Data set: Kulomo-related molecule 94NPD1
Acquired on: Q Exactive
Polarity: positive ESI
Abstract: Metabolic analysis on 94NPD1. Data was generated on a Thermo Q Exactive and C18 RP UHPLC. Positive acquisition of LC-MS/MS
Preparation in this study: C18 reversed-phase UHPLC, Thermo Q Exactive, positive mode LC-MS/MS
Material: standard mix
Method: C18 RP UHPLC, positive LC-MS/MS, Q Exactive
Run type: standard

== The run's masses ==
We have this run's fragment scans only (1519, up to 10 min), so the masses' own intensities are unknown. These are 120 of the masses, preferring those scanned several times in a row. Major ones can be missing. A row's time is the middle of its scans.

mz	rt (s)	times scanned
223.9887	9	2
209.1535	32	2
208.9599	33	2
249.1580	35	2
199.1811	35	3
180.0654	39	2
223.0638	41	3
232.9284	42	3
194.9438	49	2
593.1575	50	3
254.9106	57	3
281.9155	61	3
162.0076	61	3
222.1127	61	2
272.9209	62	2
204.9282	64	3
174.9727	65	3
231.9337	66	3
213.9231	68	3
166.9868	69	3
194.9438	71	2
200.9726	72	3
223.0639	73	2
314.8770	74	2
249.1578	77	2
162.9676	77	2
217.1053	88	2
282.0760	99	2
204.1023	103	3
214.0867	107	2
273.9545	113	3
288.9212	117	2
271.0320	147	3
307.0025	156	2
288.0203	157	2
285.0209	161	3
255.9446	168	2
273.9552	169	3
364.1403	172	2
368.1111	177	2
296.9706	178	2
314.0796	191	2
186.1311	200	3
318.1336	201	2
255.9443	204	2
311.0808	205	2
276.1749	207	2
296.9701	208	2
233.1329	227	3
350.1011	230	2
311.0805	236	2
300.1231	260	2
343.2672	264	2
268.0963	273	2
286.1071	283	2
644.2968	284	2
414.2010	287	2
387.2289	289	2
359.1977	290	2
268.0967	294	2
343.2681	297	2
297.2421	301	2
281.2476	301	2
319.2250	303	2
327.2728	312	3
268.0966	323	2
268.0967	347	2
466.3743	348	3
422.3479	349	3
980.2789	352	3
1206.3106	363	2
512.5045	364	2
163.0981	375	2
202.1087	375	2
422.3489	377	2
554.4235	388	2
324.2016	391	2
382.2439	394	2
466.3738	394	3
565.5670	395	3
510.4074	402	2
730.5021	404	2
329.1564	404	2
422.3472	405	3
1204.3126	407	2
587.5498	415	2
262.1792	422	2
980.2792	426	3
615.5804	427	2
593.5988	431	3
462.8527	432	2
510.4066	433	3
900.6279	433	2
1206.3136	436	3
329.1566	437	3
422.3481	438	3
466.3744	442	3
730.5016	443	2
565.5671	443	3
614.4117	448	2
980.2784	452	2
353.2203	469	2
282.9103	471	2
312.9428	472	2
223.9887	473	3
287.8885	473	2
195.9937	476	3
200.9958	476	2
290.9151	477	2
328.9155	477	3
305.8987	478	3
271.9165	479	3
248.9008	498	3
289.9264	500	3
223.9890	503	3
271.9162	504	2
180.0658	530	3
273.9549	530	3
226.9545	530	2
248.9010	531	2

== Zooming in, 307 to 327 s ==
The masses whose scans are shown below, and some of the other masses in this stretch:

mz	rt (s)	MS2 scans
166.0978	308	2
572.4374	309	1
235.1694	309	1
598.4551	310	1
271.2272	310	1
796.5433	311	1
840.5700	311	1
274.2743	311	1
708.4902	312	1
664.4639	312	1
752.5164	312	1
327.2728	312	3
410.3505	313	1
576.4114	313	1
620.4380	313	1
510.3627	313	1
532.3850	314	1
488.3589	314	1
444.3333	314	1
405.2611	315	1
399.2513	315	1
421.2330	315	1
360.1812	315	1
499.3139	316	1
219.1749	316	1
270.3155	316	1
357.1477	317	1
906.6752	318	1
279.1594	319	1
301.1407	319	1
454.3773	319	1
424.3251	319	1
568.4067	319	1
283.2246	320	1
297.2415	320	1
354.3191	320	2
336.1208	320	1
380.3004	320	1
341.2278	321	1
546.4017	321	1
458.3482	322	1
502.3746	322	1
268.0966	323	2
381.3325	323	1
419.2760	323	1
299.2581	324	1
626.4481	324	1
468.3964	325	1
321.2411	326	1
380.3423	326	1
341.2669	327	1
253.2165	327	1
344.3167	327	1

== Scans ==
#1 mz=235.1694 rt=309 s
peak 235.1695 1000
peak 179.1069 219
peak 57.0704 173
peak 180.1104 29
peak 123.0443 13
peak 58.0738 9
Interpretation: Likely 3,5-Ditert-butyl-4-hydroxybenzaldehyde, CC(C)(C)c1cc(C=O)cc(C(C)(C)C)c1O (C15H22O2, [M+H]+). Confidence 0.88.
Peak assignments: 57.0704 = C4H9+ | 123.0443 = C7H7O2+ | 179.1069 = C11H15O2+ | 235.1695 = C15H23O2+ precursor
Candidates for C15H22O2 [M+H]+, with the chance of each: 88% 3,5-Ditert-butyl-4-hydroxybenzaldehyde, CC(C)(C)c1cc(C=O)cc(C(C)(C)C)c1O | 6% 3,5-Di-tert-butylsalicylaldehyde, CC(C)(C)c1cc(C=O)c(O)c(C(C)(C)C)c1 | 6% something else

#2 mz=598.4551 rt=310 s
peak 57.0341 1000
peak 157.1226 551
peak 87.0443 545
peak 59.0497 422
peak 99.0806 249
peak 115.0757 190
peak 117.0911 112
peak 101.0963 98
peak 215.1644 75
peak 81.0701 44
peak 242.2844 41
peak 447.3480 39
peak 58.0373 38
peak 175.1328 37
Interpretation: Ion formula probably C30H64NO10+. Confidence 0.58.
Peak assignments: 57.0341 = C3H5O+ | 59.0497 = C3H7O+ | 81.0701 = C6H9+ | 87.0443 = C4H7O2+ | 99.0806 = C6H11O+ | 101.0963 = C6H13O+ | 115.0757 = C6H11O2+ | 117.0911 = C6H13O2+ | 157.1226 = C9H17O2+ | 215.1644 = C12H23O3+ | 242.2844 = C16H36N+
Candidates for C30H60O10 [M+NH4]+, with the chance of each: 11% C=CCOCC(C)OCC(C)OCC(C)OCC(C)OCC(C)OCC(C)OCC(C)OCC(C)OCC(C)O (in silico) | 89% something else

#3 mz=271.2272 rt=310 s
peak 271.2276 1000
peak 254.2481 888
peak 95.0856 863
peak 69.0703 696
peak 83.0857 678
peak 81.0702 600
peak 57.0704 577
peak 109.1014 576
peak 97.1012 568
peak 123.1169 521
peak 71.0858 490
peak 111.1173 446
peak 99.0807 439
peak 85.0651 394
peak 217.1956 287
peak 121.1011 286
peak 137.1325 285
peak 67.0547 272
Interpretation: Ion formula C16H31O3+; adduct and structure open. Confidence 1.00.
Peak assignments: 57.0704 = C4H9+ | 67.0547 = C5H7+ | 69.0703 = C5H9+ | 71.0858 = C5H11+ | 81.0702 = C6H9+ | 83.0857 = C6H11+ | 85.0651 = C5H9O+ | 95.0856 = C7H11+ | 97.1012 = C7H13+ | 99.0807 = C6H11O+ | 109.1014 = C8H13+ | 111.1173 = C8H15+ | 121.1011 = C9H13+ | 123.1169 = C9H15+ | 137.1325 = C10H17+ | 217.1956 = C16H25+ | 271.2276 = C16H31O3+ precursor

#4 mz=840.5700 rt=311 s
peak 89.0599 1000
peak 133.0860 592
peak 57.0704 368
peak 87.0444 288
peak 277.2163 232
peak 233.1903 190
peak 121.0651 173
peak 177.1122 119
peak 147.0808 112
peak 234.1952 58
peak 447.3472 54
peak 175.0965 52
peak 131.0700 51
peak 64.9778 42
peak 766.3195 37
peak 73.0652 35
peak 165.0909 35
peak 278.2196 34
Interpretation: Likely Triton X-100.14, CC(C)(C)CC(C)(C)c1ccc(OCCOCCOCCOCCOCCOCCOCCOCCOCCOCCOCCOCCOCCOCCO)cc1 (C42H78O15, [M+NH4]+). Confidence 0.76.
Peak assignments: 57.0704 = C4H9+ | 87.0444 = C4H7O2+ | 89.0599 = C4H9O2+ | 121.0651 = C8H9O+ | 131.0700 = C6H11O3+ | 133.0860 = C6H13O3+ | 147.0808 = C10H11O+ | 175.0965 = C8H15O4+ | 177.1122 = C8H17O4+ | 233.1903 = C16H25O+ | 277.2163 = C18H29O2+ | 447.3472 = C28H47O4+
Candidates for C42H78O15 [M+NH4]+, with the chance of each: 76% Triton X-100.14, CC(C)(C)CC(C)(C)c1ccc(OCCOCCOCCOCCOCCOCCOCCOCCOCCOCCOCCOCCOCCOCCO)cc1 | 3% CCCCCCCCc1ccc(OCCOCCOCCOCCOCCOCCOCCOCCOCCOCCOCCOCCOCCOCCO)cc1 | 21% something else

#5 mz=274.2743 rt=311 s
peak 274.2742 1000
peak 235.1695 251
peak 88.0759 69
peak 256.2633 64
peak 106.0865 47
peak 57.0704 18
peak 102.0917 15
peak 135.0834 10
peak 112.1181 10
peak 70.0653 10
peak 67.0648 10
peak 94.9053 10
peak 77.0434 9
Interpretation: Ion formula C16H36NO2+; adduct and structure open.

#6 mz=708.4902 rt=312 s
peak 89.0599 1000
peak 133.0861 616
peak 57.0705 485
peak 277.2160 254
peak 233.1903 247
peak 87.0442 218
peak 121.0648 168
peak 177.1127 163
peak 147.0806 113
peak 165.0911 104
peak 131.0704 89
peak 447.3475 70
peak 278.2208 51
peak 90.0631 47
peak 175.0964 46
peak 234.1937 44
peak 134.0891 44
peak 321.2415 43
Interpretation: Likely Octoxynol-11, CC(C)(C)CC(C)(C)c1ccc(OCCOCCOCCOCCOCCOCCOCCOCCOCCOCCOCCO)cc1 (C36H66O12, [M+NH4]+). Confidence 0.76.
Peak assignments: 57.0705 = C4H9+ | 87.0442 = C4H7O2+ | 89.0599 = C4H9O2+ | 121.0648 = C8H9O+ | 131.0704 = C6H11O3+ | 133.0861 = C6H13O3+ | 147.0806 = C10H11O+ | 165.0911 = C10H13O2+ | 175.0964 = C8H15O4+ | 177.1127 = C8H17O4+ | 233.1903 = C16H25O+ | 277.2160 = C18H29O2+ | 321.2415 = C20H33O3+
Candidates for C36H66O12 [M+NH4]+, with the chance of each: 76% Octoxynol-11, CC(C)(C)CC(C)(C)c1ccc(OCCOCCOCCOCCOCCOCCOCCOCCOCCOCCOCCO)cc1 | 3% CCCCCCCCc1ccc(OCCOCCOCCOCCOCCOCCOCCOCCOCCOCCOCCO)cc1 | 21% something else

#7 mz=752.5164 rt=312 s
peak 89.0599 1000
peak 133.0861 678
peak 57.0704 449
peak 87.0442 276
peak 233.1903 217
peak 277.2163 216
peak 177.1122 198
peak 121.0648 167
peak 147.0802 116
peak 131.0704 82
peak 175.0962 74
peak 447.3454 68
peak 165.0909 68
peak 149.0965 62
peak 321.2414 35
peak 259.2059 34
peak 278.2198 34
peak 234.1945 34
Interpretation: Likely CC(C)(C)CC(C)(C)c1ccc(OCCOCCOCCOCCOCCOCCOCCOCCOCCOCCOCCOCCO)cc1 (C38H70O13, [M+NH4]+). Confidence 0.75. Likely class: Benzene and substituted derivatives.
Peak assignments: 57.0704 = C4H9+ | 87.0442 = C4H7O2+ | 89.0599 = C4H9O2+ | 121.0648 = C8H9O+ | 131.0704 = C6H11O3+ | 133.0861 = C6H13O3+ | 147.0802 = C10H11O+ | 149.0965 = C10H13O+ | 165.0909 = C10H13O2+ | 175.0962 = C8H15O4+ | 177.1122 = C8H17O4+ | 233.1903 = C16H25O+ | 277.2163 = C18H29O2+
Candidates for C38H70O13 [M+NH4]+, with the chance of each: 75% CC(C)(C)CC(C)(C)c1ccc(OCCOCCOCCOCCOCCOCCOCCOCCOCCOCCOCCOCCO)cc1 | 4% CCCCCCCCc1ccc(OCCOCCOCCOCCOCCOCCOCCOCCOCCOCCOCCOCCO)cc1 | 21% something else

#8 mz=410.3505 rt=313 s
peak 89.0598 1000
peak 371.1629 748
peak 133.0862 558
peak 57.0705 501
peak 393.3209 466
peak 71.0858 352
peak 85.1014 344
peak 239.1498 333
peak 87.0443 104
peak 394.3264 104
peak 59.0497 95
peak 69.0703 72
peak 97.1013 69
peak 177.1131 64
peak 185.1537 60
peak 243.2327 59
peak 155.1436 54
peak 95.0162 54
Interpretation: [M+NH4]+ of C21H44O6; a weak lead is 2-[2-[2-[2-(2-undecoxyethoxy)ethoxy]ethoxy]ethoxy]ethanol, CCCCCCCCCCCOCCOCCOCCOCCOCCO or something close to it. Confidence 0.58. Likely class: Organooxygen compounds.
Peak assignments: 57.0705 = C4H9+ | 59.0497 = C3H7O+ | 69.0703 = C5H9+ | 71.0858 = C5H11+ | 85.1014 = C6H13+ | 87.0443 = C4H7O2+ | 97.1013 = C7H13+ | 155.1436 = C10H19O+ | 185.1537 = C11H21O2+ | 239.1498 = C10H23O6+ | 393.3209 = C21H45O6+

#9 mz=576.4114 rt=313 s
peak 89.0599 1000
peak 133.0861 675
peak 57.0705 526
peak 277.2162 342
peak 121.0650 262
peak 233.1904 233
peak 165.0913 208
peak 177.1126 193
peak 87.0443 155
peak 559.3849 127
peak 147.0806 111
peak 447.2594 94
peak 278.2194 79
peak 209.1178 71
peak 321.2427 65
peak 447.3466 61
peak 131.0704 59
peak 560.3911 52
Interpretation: Tentatively Anapoe-X-114, CC(C)(C)CC(C)(C)c1ccc(OCCOCCOCCOCCOCCOCCOCCOCCO)cc1 (C30H54O9, [M+NH4]+). Confidence 0.54.
Peak assignments: 57.0705 = C4H9+ | 87.0443 = C4H7O2+ | 89.0599 = C4H9O2+ | 121.0650 = C8H9O+ | 131.0704 = C6H11O3+ | 133.0861 = C6H13O3+ | 147.0806 = C10H11O+ | 165.0913 = C10H13O2+ | 177.1126 = C8H17O4+ | 209.1178 = C12H17O3+ | 233.1904 = C16H25O+ | 277.2162 = C18H29O2+ | 447.2594 = C22H39O9+ | 447.3466 = C28H47O4+ | 559.3849 = C30H55O9+
Candidates for C30H54O9 [M+NH4]+, with the chance of each: 54% Anapoe-X-114, CC(C)(C)CC(C)(C)c1ccc(OCCOCCOCCOCCOCCOCCOCCOCCO)cc1 | 11% CCCCCCCCc1ccc(OCCOCCOCCOCCOCCOCCOCCOCCO)cc1 | 35% something else

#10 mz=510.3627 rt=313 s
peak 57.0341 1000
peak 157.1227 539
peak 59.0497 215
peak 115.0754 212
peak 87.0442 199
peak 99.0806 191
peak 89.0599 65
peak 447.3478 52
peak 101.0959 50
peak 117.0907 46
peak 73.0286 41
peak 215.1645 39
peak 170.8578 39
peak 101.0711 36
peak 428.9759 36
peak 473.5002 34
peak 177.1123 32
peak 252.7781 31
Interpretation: Ion formula probably C25H52NO9+. Confidence 0.57.
Peak assignments: 57.0341 = C3H5O+ | 59.0497 = C3H7O+ | 73.0286 = C3H5O2+ | 87.0442 = C4H7O2+ | 89.0599 = C4H9O2+ | 99.0806 = C6H11O+ | 101.0959 = C6H13O+ | 115.0754 = C6H11O2+ | 117.0907 = C6H13O2+ | 157.1227 = C9H17O2+

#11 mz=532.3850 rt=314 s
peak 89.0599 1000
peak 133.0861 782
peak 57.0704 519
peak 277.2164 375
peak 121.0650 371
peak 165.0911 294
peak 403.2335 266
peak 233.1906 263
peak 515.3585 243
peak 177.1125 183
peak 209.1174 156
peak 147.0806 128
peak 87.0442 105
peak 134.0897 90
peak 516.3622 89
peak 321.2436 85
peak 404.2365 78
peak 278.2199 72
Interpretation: Likely CC(C)(C)CC(C)(C)c1ccc(OCCOCCOCCOCCOCCOCCOCCO)cc1 (C28H50O8, [M+NH4]+). Confidence 0.76.
Peak assignments: 57.0704 = C4H9+ | 87.0442 = C4H7O2+ | 121.0650 = C8H9O+ | 147.0806 = C10H11O+ | 165.0911 = C10H13O2+ | 209.1174 = C12H17O3+ | 233.1906 = C16H25O+ | 277.2164 = C18H29O2+ | 403.2335 = C20H35O8+ | 515.3585 = C28H51O8+
Candidates for C28H50O8 [M+NH4]+, with the chance of each: 76% CC(C)(C)CC(C)(C)c1ccc(OCCOCCOCCOCCOCCOCCOCCO)cc1 | 24% something else

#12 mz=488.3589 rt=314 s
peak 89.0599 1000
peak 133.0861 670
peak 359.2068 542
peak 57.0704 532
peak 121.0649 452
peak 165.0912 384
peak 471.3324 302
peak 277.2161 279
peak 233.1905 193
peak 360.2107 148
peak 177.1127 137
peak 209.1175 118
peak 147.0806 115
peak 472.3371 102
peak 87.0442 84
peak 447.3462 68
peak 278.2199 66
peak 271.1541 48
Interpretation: Likely CC(C)(C)CC(C)(C)c1ccc(OCCOCCOCCOCCOCCOCCO)cc1 (C26H46O7, [M+NH4]+). Confidence 0.78. Likely class: Benzene and substituted derivatives.
Peak assignments: 57.0704 = C4H9+ | 87.0442 = C4H7O2+ | 121.0649 = C8H9O+ | 147.0806 = C10H11O+ | 165.0912 = C10H13O2+ | 209.1175 = C12H17O3+ | 233.1905 = C16H25O+ | 271.1541 = C14H23O5+ | 359.2068 = C18H31O7+ | 471.3324 = C26H47O7+
Candidates for C26H46O7 [M+NH4]+, with the chance of each: 78% CC(C)(C)CC(C)(C)c1ccc(OCCOCCOCCOCCOCCOCCO)cc1 | 22% something else

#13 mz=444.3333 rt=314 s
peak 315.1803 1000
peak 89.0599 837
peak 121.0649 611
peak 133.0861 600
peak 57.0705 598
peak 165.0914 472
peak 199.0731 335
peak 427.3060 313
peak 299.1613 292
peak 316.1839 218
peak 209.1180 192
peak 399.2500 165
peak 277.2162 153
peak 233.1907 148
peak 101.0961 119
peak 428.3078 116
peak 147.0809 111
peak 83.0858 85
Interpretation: Likely CC(C)(C)CC(C)(C)c1ccc(OCCOCCOCCOCCOCCO)cc1 (C24H42O6, [M+NH4]+). Confidence 0.75. Likely class: Benzene and substituted derivatives.
Peak assignments: 57.0705 = C4H9+ | 83.0858 = C6H11+ | 101.0961 = C6H13O+ | 121.0649 = C8H9O+ | 147.0809 = C10H11O+ | 165.0914 = C10H13O2+ | 209.1180 = C12H17O3+ | 233.1907 = C16H25O+ | 315.1803 = C16H27O6+ | 427.3060 = C24H43O6+
Candidates for C24H42O6 [M+NH4]+, with the chance of each: 75% CC(C)(C)CC(C)(C)c1ccc(OCCOCCOCCOCCOCCO)cc1 | 25% something else

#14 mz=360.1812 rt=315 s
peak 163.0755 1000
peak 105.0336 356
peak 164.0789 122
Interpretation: Tentatively Di(propylene glycol) dibenzoate, CC(COCC(C)OC(=O)c1ccccc1)OC(=O)c1ccccc1 (C20H22O5, [M+NH4]+). Confidence 0.63. Likely class: Benzene and substituted derivatives.
Peak assignments: 105.0336 = C7H5O+ | 163.0755 = C10H11O2+
Candidates for C20H22O5 [M+NH4]+, with the chance of each: 63% Di(propylene glycol) dibenzoate, CC(COCC(C)OC(=O)c1ccccc1)OC(=O)c1ccccc1 | 14% 2-(2-benzoyloxypropoxy)propyl benzoate, CC(COC(=O)c1ccccc1)OCC(C)OC(=O)c1ccccc1 | 6% 2-(1-benzoyloxypropan-2-yloxy)propyl benzoate, CC(COC(=O)c1ccccc1)OC(C)COC(=O)c1ccccc1 | 4% 3-(3-benzoyloxypropoxy)propyl benzoate, O=C(OCCCOCCCOC(=O)c1ccccc1)c1ccccc1 | 13% something else

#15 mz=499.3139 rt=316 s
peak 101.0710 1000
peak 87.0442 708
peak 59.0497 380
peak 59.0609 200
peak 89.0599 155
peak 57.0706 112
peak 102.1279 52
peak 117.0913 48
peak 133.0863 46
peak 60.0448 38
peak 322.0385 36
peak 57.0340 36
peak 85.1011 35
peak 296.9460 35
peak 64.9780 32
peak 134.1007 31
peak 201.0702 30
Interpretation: Low-mass fragments fit 102.1279 C6H16N+, 101.0710 C4H9N2O+, 89.0599 C4H9O2+, 87.0442 C4H7O2+, 59.0609 C2H7N2+, 59.0497 C3H7O+, 57.0706 C4H9+. Commonly read as 89.0599 (polyethylene glycol unit), though other structures fit. Tentative formulas, best first: C22H48N2O8P+ 0.24. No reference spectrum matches.

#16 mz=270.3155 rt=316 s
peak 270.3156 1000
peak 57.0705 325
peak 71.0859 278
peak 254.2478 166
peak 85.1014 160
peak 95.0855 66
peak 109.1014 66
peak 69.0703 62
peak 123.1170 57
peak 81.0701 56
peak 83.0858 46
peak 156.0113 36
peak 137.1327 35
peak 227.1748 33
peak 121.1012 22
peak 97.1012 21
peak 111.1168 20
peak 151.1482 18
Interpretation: Ion formula C18H40N+; adduct and structure open. This scan alone may not settle the call. Confidence 0.97.
Peak assignments: 57.0705 = C4H9+ | 69.0703 = C5H9+ | 71.0859 = C5H11+ | 83.0858 = C6H11+ | 85.1014 = C6H13+ | 97.1012 = C7H13+ | 111.1168 = C8H15+ | 270.3156 = C18H40N+ precursor

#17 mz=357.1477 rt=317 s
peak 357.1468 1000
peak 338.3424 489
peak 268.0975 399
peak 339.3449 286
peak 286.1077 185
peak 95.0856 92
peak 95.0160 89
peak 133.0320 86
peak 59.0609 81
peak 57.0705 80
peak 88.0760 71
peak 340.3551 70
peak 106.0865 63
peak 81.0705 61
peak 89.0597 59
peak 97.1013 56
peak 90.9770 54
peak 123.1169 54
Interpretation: Low-mass fragments fit 123.1169 C9H15+, 106.0865 C4H12NO2+, 97.1013 C7H13+, 95.0856 C7H11+, 89.0597 C4H9O2+, 88.0760 C4H10NO+, 81.0705 C6H9+, 59.0609 C2H7N2+, 57.0705 C4H9+. No confident formula. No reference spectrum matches.

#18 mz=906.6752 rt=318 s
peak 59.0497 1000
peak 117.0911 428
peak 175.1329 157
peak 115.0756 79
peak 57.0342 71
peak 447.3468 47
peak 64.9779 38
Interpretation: Likely CC(O)COC(C)COC(C)COC(C)COC(C)COC(C)COC(C)COC(C)COC(C)COC(C)COC(C)COC(C)COC(C)COC(C)COC(C)CO (C45H92O16, [M+NH4]+). Confidence 0.78. Likely class: Organooxygen compounds.
Peak assignments: 57.0342 = C3H5O+ | 59.0497 = C3H7O+ | 115.0756 = C6H11O2+ | 117.0911 = C6H13O2+ | 175.1329 = C9H19O3+ | 447.3468 = C28H47O4+
Candidates for C45H92O16 [M+NH4]+, with the chance of each: 78% CC(O)COC(C)COC(C)COC(C)COC(C)COC(C)COC(C)COC(C)COC(C)COC(C)COC(C)COC(C)COC(C)COC(C)COC(C)CO | 22% something else

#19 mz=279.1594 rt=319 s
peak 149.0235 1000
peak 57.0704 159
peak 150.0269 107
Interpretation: [M+H]+ of C16H22O4; a weak lead is Dibutyl phthalate, CCCCOC(=O)c1ccccc1C(=O)OCCCC or something close to it. Confidence 0.55. Likely class: Benzene and substituted derivatives.
Peak assignments: 57.0704 = C4H9+ | 149.0235 = C8H5O3+

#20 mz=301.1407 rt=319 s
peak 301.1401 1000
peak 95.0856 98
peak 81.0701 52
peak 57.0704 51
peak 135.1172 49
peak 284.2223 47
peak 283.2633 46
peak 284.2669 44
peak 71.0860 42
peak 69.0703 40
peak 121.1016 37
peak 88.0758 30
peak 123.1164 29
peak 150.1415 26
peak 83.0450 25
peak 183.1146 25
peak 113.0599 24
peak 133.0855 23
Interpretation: Comes out with scan 19, and together they fit one molecule, C16H22O4, as [M+H]+ there and [M+Na]+ here. From this scan alone: Low-mass fragments fit 135.1172 C10H15+, 123.1164 C9H15+, 121.1016 C9H13+, 95.0856 C7H11+, 88.0758 C4H10NO+, 81.0701 C6H9+, 71.0860 C5H11+, 69.0703 C5H9+, 57.0704 C4H9+. No confident formula. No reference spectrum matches.

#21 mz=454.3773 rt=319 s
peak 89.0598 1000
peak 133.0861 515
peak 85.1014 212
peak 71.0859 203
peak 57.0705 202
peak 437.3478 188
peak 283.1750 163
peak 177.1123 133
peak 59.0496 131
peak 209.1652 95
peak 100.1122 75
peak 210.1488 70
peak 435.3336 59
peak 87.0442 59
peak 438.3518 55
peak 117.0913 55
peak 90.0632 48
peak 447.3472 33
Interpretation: [M+NH4]+ of C23H48O7; a weak lead is CCCCCCCCCCCOCCOCCOCCOCCOCCOCCO or something close to it. Confidence 0.66. Likely class: Organooxygen compounds.
Peak assignments: 57.0705 = C4H9+ | 59.0496 = C3H7O+ | 71.0859 = C5H11+ | 85.1014 = C6H13+ | 87.0442 = C4H7O2+ | 89.0598 = C4H9O2+ | 117.0913 = C6H13O2+ | 133.0861 = C6H13O3+ | 177.1123 = C8H17O4+ | 210.1488 = C12H20NO2+ | 283.1750 = C12H27O7+ | 437.3478 = C23H49O7+

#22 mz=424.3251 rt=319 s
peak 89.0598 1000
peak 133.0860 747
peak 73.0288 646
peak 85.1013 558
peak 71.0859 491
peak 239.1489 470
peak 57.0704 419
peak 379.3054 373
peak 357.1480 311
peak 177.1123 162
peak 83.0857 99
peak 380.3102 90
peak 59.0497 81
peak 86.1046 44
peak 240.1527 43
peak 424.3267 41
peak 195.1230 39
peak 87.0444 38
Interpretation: Ion C21H46NO7+, likely [M+NH4]+ of C21H42O7; structure open. Confidence 0.81. Likely class: Carboxylic acids and derivatives.
Peak assignments: 57.0704 = C4H9+ | 59.0497 = C3H7O+ | 71.0859 = C5H11+ | 73.0288 = C3H5O2+ | 83.0857 = C6H11+ | 85.1013 = C6H13+ | 89.0598 = C4H9O2+ | 133.0860 = C6H13O3+ | 177.1123 = C8H17O4+ | 239.1489 = C10H23O6+ | 379.3054 = C20H43O6+ | 424.3267 = C21H46NO7+ precursor
Candidates for C21H42O7 [M+NH4]+, with the chance of each: 17% CCCCCCCCCCOCCOCCOCCOCCOCCOC=O (in silico) | 83% something else

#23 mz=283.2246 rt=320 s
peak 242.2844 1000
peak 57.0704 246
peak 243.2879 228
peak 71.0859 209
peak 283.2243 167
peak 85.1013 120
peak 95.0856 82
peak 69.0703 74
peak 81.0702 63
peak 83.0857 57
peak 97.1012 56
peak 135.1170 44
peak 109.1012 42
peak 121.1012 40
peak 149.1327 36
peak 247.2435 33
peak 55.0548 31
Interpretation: Low-mass fragments fit 85.1013 C6H13+, 83.0857 C6H11+, 81.0702 C6H9+, 71.0859 C5H11+, 69.0703 C5H9+, 57.0704 C4H9+. No confident formula. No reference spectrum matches.

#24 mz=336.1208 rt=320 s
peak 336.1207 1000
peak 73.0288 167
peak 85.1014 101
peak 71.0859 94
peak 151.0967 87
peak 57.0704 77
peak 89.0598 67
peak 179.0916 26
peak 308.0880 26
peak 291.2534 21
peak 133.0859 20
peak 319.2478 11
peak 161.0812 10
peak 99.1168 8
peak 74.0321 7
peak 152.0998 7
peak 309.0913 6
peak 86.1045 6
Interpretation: Likely Coumarin 314, CCOC(=O)c1cc2cc3c4c(c2oc1=O)CCCN4CCC3 (C18H19NO4, [M+Na]+). Confidence 0.71.
Peak assignments: 57.0704 = C4H9+ | 71.0859 = C5H11+ | 73.0288 = C3H5O2+ | 85.1014 = C6H13+ | 161.0812 = C7H13O4+ | 308.0880 = C16H15NNaO4+ | 336.1207 = C18H19NNaO4+ precursor
Candidates for C18H19NO4 [M+Na]+, with the chance of each: 71% Coumarin 314, CCOC(=O)c1cc2cc3c4c(c2oc1=O)CCCN4CCC3 | 29% something else

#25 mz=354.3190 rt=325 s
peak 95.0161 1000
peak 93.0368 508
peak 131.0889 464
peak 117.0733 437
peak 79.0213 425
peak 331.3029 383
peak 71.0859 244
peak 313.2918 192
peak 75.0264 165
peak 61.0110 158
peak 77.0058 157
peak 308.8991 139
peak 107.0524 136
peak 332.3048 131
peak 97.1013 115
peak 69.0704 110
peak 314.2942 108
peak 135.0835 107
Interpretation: Low-mass fragments fit 97.1013 C7H13+, 71.0859 C5H11+, 69.0704 C5H9+. No confident formula. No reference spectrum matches.

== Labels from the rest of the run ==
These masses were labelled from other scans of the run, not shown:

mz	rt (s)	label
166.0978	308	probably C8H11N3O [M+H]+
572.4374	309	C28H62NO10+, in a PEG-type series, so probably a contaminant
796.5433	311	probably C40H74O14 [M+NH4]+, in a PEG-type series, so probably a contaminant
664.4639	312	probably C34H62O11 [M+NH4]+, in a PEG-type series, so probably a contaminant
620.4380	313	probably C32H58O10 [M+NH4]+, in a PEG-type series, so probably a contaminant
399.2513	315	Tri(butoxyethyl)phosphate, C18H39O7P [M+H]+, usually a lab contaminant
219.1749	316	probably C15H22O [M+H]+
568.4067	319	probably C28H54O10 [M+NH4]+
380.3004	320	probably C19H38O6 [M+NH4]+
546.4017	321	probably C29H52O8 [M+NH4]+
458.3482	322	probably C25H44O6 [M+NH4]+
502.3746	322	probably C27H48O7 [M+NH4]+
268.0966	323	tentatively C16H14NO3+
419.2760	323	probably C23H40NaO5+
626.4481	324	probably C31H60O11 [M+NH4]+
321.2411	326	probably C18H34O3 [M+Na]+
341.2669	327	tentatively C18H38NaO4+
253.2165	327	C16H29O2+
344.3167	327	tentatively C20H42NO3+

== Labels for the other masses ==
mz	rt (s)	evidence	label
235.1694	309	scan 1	likely 3,5-Ditert-butyl-4-hydroxybenzaldehyde, C15H22O2 [M+H]+, usually a lab contaminant
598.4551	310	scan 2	tentatively C30H64NO10+
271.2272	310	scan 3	C16H31O3+
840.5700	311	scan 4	likely Triton X-100.14, C42H78O15 [M+NH4]+, usually a lab contaminant
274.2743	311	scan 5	probably C16H36NO2+
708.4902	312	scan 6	likely Octoxynol-11, C36H66O12 [M+NH4]+, usually a lab contaminant
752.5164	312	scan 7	likely CC(C)(C)CC(C)(C)c1ccc(OCCOCCOCCOCCOCCOCCOCCOCCOCCOCCOCCOCCO)cc1, C38H70O13 [M+NH4]+, usually a lab contaminant
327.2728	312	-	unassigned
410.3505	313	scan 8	tentatively 2-[2-[2-[2-(2-undecoxyethoxy)ethoxy]ethoxy]ethoxy]ethanol or an isomer, C21H44O6 [M+NH4]+, usually a lab contaminant
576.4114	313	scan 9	tentatively Anapoe-X-114, C30H54O9 [M+NH4]+, usually a lab contaminant
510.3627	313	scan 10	tentatively C25H52NO9+
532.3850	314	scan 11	likely CC(C)(C)CC(C)(C)c1ccc(OCCOCCOCCOCCOCCOCCOCCO)cc1, C28H50O8 [M+NH4]+, usually a lab contaminant
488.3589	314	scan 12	likely CC(C)(C)CC(C)(C)c1ccc(OCCOCCOCCOCCOCCOCCO)cc1, C26H46O7 [M+NH4]+, usually a lab contaminant
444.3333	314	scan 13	likely CC(C)(C)CC(C)(C)c1ccc(OCCOCCOCCOCCOCCO)cc1, C24H42O6 [M+NH4]+, usually a lab contaminant
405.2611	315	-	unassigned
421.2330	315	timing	probably [M+Na]+ of the molecule that gives 399.2513 (Tri(butoxyethyl)phosphate), usually a lab contaminant
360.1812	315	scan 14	tentatively Di(propylene glycol) dibenzoate, C20H22O5 [M+NH4]+, usually a lab contaminant
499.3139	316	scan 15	unassigned
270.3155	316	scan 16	probably C18H40N+
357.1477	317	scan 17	unassigned
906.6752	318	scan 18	likely CC(O)COC(C)COC(C)COC(C)COC(C)COC(C)COC(C)COC(C)COC(C)COC(C)COC(C)COC(C)COC(C)COC(C)COC(C)CO, C45H92O16 [M+NH4]+, usually a lab contaminant
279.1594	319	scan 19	tentatively Dibutyl phthalate or an isomer, C16H22O4 [M+H]+, usually a lab contaminant
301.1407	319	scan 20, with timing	probably [M+Na]+ of the molecule that gives 279.1594 (tentatively Dibutyl phthalate or an isomer), usually a lab contaminant
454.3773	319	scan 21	tentatively CCCCCCCCCCCOCCOCCOCCOCCOCCOCCO or an isomer, C23H48O7 [M+NH4]+, usually a lab contaminant
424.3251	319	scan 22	probably C21H42O7 [M+NH4]+
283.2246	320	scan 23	unassigned
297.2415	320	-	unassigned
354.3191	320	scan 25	unassigned
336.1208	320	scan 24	likely Coumarin 314, C18H19NO4 [M+Na]+, usually a lab contaminant
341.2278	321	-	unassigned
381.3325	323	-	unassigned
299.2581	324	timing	probably [M+H]+ of the molecule that gives 321.2411 (C18H34O3)
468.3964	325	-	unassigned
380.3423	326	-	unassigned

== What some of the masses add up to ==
- At 315 s, 2 masses probably come from one molecule, Tri(butoxyethyl)phosphate (C18H39O7P), usually a lab contaminant: 399.2513 [M+H]+ and 421.2330 [M+Na]+.
- At 319 s, 2 masses probably come from one molecule, tentatively Dibutyl phthalate or an isomer (C16H22O4), usually a lab contaminant: 279.1594 [M+H]+ and 301.1407 [M+Na]+.
- At 326 s, 2 masses probably come from one molecule, C18H34O3: 321.2411 [M+Na]+ and 299.2581 [M+H]+.